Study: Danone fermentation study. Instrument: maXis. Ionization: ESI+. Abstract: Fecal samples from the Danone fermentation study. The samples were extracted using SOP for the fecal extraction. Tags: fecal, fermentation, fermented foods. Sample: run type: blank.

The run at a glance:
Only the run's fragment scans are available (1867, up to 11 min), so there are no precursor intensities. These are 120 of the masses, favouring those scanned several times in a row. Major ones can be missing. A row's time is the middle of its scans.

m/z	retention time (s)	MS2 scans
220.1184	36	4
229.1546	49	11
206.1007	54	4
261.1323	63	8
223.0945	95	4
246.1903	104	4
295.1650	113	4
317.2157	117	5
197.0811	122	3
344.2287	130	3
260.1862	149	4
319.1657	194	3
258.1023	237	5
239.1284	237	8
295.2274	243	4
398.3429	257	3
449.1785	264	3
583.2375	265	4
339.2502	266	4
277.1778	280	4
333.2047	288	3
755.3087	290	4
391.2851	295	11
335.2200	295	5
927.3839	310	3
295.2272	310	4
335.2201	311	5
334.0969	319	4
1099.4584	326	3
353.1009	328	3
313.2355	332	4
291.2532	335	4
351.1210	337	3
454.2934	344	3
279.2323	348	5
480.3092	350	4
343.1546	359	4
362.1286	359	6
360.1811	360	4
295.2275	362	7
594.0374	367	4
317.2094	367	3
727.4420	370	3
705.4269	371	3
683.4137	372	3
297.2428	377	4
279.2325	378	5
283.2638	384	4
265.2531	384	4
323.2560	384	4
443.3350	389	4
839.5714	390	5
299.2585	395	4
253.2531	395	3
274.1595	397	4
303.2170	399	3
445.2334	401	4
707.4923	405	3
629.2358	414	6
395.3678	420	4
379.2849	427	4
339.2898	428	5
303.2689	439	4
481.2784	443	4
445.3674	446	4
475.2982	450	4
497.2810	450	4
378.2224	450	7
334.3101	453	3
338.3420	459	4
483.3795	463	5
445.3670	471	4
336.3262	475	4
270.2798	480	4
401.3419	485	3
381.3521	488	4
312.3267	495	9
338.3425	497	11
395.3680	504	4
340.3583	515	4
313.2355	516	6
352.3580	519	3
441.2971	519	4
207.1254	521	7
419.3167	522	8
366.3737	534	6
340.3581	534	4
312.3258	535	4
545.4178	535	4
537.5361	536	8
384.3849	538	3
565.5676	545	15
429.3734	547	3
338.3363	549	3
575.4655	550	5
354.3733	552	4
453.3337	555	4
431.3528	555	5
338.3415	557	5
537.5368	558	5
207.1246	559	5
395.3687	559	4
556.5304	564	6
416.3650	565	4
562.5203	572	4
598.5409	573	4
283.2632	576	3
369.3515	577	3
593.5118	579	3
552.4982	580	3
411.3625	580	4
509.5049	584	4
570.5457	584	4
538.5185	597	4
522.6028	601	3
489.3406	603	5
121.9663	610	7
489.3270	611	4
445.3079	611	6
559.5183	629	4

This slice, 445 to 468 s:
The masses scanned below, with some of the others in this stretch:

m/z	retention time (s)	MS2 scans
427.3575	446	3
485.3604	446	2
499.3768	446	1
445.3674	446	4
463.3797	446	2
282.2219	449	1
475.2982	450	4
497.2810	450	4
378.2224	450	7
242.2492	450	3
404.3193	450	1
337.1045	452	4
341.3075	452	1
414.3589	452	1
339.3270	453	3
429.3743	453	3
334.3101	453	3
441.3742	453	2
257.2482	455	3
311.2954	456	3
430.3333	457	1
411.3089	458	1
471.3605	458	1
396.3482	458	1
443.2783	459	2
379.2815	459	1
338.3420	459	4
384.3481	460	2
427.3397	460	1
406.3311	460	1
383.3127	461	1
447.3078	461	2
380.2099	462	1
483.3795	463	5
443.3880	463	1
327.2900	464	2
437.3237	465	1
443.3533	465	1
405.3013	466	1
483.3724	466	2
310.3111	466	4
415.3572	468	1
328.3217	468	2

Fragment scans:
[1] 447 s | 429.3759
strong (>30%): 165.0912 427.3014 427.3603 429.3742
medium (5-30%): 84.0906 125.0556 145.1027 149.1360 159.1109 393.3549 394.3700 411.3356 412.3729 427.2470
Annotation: Losses from the precursor: 2 H2O to 393.3549. By mass alone: 145.1027 C11H13+. Formula: undetermined. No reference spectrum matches.

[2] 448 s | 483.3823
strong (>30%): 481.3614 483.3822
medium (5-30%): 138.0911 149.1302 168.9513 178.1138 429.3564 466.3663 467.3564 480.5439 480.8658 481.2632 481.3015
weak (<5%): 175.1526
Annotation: Formula: undetermined. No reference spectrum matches.

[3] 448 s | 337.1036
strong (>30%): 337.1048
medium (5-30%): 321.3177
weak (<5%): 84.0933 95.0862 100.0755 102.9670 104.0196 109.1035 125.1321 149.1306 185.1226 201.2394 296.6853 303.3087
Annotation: By mass alone: 125.1321 C9H17+, 95.0862 C7H11+. Formula: undetermined. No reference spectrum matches.

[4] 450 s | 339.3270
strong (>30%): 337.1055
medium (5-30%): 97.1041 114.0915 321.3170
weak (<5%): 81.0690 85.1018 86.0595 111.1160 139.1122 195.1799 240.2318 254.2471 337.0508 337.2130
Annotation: Losses from the precursor: H2O to 321.3170. Best ion formula, uncertain: C22H43O2+. Much of the strong signal is not assigned to this ion.

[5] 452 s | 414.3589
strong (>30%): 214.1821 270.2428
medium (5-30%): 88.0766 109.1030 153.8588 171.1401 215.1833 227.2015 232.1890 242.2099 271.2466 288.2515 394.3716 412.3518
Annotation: Fragment formulas: 270.2428 C16H32NO2+, 214.1821 C12H24NO2+, 88.0766 C4H10NO+. Composition C24H48NO4+; not identified further. Confidence 0.98.

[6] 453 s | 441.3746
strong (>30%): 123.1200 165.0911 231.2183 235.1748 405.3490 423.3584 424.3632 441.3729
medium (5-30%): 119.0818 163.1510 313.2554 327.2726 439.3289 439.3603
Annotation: Composition C30H49O2+; not identified further. This scan alone may not settle the call.

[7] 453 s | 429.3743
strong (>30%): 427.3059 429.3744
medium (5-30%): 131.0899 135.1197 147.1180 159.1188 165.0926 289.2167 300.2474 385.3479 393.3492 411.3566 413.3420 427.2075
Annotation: Best ion formula, uncertain: C29H49O2+.

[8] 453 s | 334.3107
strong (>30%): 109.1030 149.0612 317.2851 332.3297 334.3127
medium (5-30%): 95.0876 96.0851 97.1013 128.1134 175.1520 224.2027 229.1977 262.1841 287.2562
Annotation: Losses from the precursor: NH3 to 317.2851. Assigned ions: 317.2851 C22H37O+, 224.2027 C14H26NO+, 97.1013 C7H13+. Composition C22H40NO+; not identified further. Much of the strong signal is not assigned to this ion.

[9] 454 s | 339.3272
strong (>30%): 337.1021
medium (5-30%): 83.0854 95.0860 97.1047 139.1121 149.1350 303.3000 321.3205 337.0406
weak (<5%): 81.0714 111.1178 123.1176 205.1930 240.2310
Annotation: Assigned ions: 139.1121 C9H15O+, 95.0860 C7H11+. Best ion formula, uncertain: C22H43O2+.

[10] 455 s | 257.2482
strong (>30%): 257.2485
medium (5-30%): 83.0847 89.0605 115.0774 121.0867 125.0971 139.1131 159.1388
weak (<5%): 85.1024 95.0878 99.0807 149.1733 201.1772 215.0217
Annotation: Composition C16H33O2+; not identified further.

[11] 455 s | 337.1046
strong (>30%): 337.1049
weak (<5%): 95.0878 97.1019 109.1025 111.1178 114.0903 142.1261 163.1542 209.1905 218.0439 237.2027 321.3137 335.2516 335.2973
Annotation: Best ion formula, uncertain: C18H18NaO5+. This spectrum alone may not be enough to confirm it.

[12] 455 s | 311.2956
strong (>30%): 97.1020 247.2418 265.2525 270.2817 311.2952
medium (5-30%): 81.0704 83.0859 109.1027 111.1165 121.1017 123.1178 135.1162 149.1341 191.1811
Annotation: Assigned ions: 265.2525 C18H33O+, 247.2418 C18H31+, 97.1020 C7H13+. C20H39O2+; most likely C20H38O2 as [M+H]+. No structure assigned. Confidence 0.89. Likely class: Fatty Acyls.

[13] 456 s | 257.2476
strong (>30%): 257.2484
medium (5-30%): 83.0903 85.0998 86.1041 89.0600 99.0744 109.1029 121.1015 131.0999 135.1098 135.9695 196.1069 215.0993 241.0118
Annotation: Composition C16H33O2+; not identified further. This scan alone may not settle the call.

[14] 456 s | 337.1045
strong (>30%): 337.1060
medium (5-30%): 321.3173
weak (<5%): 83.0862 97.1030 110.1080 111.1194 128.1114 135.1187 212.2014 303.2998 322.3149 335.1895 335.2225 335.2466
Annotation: Best ion formula, uncertain: C18H18NaO5+. This spectrum alone may not be enough to confirm it.

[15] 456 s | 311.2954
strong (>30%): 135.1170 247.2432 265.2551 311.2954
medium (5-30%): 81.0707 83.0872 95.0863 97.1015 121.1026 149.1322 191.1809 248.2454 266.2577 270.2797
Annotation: Assigned product ions: 265.2551 C18H33O+, 247.2432 C18H31+, 149.1322 C11H17+, 135.1170 C10H15+, 97.1015 C7H13+, 95.0863 C7H11+. C20H39O2+; most likely C20H38O2 as [M+H]+. No structure assigned. Confidence 0.97.

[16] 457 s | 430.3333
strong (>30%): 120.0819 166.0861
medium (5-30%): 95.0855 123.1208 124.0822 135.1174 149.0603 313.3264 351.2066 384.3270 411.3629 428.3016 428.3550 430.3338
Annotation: Fragment formulas: 166.0861 C9H12NO2+, 120.0819 C8H10N+. Composition C27H44NO3+; not identified further. Confidence 0.99.

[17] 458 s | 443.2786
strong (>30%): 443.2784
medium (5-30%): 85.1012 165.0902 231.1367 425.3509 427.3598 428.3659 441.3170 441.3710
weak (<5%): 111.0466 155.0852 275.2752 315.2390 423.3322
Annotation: By mass alone: 85.1012 C6H13+. Formula: undetermined. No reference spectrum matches.

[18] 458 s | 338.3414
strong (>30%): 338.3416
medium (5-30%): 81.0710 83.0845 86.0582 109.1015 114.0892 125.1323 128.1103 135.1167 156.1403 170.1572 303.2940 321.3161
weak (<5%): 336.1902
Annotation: Losses from the precursor: NH3 to 321.3161. A weak lead: FA 22:1 amide, C22H43NO, [M+H]+.

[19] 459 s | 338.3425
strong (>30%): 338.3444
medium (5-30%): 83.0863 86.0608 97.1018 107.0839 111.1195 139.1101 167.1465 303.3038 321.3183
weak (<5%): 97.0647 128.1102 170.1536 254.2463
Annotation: Losses from the precursor: NH3 to 321.3183. Likely the lipid FA 22:1 amide (C22H43NO, [M+H]+).

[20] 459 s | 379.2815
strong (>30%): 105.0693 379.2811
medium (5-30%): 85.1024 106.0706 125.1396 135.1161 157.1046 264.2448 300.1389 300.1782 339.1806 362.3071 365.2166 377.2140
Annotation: Best ion formula, uncertain: C21H40NaO4+. Another ion of the same compound would help confirm this.

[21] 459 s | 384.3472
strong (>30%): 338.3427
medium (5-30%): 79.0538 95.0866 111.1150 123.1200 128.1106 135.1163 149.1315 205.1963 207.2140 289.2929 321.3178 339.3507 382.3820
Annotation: Losses from the precursor: CH2O2 to 338.3427. Fragments: 338.3427 C22H44NO+, 321.3178 C22H41O+, 95.0866 C7H11+, 79.0538 C6H7+. C23H46NO3+; most likely C23H45NO3 as [M+H]+. No structure assigned. Confidence 0.81.

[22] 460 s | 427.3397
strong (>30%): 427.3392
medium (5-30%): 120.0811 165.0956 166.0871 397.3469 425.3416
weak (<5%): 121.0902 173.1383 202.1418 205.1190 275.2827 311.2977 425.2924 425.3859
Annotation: By mass alone: 120.0811 C8H10N+. Commonly read as 120.0811 (phenylalanine immonium), though other structures fit. Formula: undetermined. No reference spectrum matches.

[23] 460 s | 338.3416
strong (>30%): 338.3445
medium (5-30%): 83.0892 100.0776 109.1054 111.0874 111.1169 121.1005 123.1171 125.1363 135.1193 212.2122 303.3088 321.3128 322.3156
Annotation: Composition C22H44NO+; not identified further.

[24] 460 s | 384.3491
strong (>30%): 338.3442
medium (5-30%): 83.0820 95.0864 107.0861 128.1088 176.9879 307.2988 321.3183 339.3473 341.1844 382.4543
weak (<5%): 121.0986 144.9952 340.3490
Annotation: Losses from the precursor: CH2O2 to 338.3442. C23H46NO3+; most likely C23H45NO3 as [M+H]+. No structure assigned. Confidence 0.79.

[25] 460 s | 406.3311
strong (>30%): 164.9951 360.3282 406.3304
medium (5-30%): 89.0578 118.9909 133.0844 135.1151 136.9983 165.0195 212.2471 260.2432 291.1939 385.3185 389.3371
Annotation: Comes out with scan 21, and together they fit one molecule, C23H45NO3, as [M+H]+ there and [M+Na]+ here. Going by this scan only: Losses from the precursor: CH2O2 to 360.3282. Formula: undetermined. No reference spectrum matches.

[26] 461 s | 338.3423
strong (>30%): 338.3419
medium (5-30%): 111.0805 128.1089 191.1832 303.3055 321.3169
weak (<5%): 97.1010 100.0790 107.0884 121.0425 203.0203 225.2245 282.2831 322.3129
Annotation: Losses from the precursor: NH3 to 321.3169, H2O + NH3 to 303.3055. Likely the lipid FA 22:1 amide (C22H43NO, [M+H]+).

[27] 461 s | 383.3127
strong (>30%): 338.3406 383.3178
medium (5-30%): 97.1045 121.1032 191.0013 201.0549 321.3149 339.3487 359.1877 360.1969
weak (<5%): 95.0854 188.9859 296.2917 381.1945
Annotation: By mass alone: 95.0854 C7H11+. Formula: undetermined. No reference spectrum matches.

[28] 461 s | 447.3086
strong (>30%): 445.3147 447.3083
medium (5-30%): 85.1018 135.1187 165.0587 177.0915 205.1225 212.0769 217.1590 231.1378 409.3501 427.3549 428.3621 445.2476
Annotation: By mass alone: 85.1018 C6H13+. Formula: undetermined. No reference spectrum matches.

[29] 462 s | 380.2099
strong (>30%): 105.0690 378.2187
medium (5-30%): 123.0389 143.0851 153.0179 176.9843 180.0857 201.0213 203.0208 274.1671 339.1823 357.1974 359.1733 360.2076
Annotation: Formula: undetermined. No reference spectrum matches.

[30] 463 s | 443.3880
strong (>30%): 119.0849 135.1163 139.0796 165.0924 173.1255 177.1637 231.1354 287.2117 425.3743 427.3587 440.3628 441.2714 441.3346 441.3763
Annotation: Composition C30H51O2+; not identified further.

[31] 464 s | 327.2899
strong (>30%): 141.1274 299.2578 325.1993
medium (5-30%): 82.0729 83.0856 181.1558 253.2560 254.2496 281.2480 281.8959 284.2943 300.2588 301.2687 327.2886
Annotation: Losses from the precursor: C2H6O to 281.2480. Assigned product ions: 299.2578 C18H35O3+, 281.2480 C18H33O2+, 141.1274 C9H17O+, 83.0856 C6H11+. Best ion formula, uncertain: C20H39O3+.

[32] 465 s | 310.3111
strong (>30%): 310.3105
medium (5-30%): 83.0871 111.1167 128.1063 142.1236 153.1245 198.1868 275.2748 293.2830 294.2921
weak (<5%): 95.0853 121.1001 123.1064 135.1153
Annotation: Losses from the precursor: H2O + NH3 to 275.2748. Assigned product ions: 275.2748 C20H35+, 198.1868 C12H24NO+, 142.1236 C8H16NO+, 111.1167 C8H15+. A weak lead: FA 20:1 amide, C20H39NO, [M+H]+.

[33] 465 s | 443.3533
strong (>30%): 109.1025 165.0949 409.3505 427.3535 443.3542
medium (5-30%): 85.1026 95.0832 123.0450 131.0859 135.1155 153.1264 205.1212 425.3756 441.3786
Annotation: Best ion formula, uncertain: C29H47O3+.

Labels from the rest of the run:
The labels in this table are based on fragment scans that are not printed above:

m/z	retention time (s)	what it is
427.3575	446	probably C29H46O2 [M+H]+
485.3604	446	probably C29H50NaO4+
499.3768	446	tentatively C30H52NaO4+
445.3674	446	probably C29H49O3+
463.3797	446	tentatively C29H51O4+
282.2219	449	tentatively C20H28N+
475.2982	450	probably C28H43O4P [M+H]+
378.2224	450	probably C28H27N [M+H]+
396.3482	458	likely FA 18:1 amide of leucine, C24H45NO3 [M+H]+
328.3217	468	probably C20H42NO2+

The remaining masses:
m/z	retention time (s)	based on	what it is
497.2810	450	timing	probably [M+Na]+ of the molecule that gives 475.2982 (C28H43O4P)
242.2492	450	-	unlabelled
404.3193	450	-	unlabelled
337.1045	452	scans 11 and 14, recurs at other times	tentatively C18H18NaO5+ (perhaps background, or a peak's tail)
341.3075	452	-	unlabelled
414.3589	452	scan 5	C24H48NO4+
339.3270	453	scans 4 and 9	tentatively C22H43O2+ (the spectrum may be mixed)
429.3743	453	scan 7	tentatively C29H49O2+
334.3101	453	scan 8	probably C22H40NO+ (the spectrum may be mixed)
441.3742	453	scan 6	probably C30H49O2+
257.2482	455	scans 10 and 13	probably C16H33O2+
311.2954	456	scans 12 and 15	probably C20H38O2 [M+H]+
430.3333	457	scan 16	C27H44NO3+
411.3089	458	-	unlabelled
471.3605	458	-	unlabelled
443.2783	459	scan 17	unlabelled
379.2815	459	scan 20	tentatively C21H40NaO4+
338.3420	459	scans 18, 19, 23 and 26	likely FA 22:1 amide, C22H43NO [M+H]+, usually a lab contaminant
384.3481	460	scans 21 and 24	probably C23H45NO3 [M+H]+
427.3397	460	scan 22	unlabelled
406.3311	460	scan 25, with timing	probably [M+Na]+ of the molecule that gives 384.3481 (C23H45NO3)
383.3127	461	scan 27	unlabelled
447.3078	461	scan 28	unlabelled
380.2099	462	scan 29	unlabelled
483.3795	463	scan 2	unlabelled
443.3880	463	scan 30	probably C30H51O2+
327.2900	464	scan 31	tentatively C20H39O3+
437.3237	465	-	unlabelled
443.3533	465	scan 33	tentatively C29H47O3+
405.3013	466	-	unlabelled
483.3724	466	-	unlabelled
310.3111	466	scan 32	tentatively FA 20:1 amide, C20H39NO [M+H]+, usually a lab contaminant
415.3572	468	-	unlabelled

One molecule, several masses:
- At 450 s, 2 masses probably come from one molecule, C28H43O4P: 475.2982 [M+H]+ and 497.2810 [M+Na]+.
- At 460 s, 2 masses probably come from one molecule, C23H45NO3: 384.3481 [M+H]+ and 406.3311 [M+Na]+.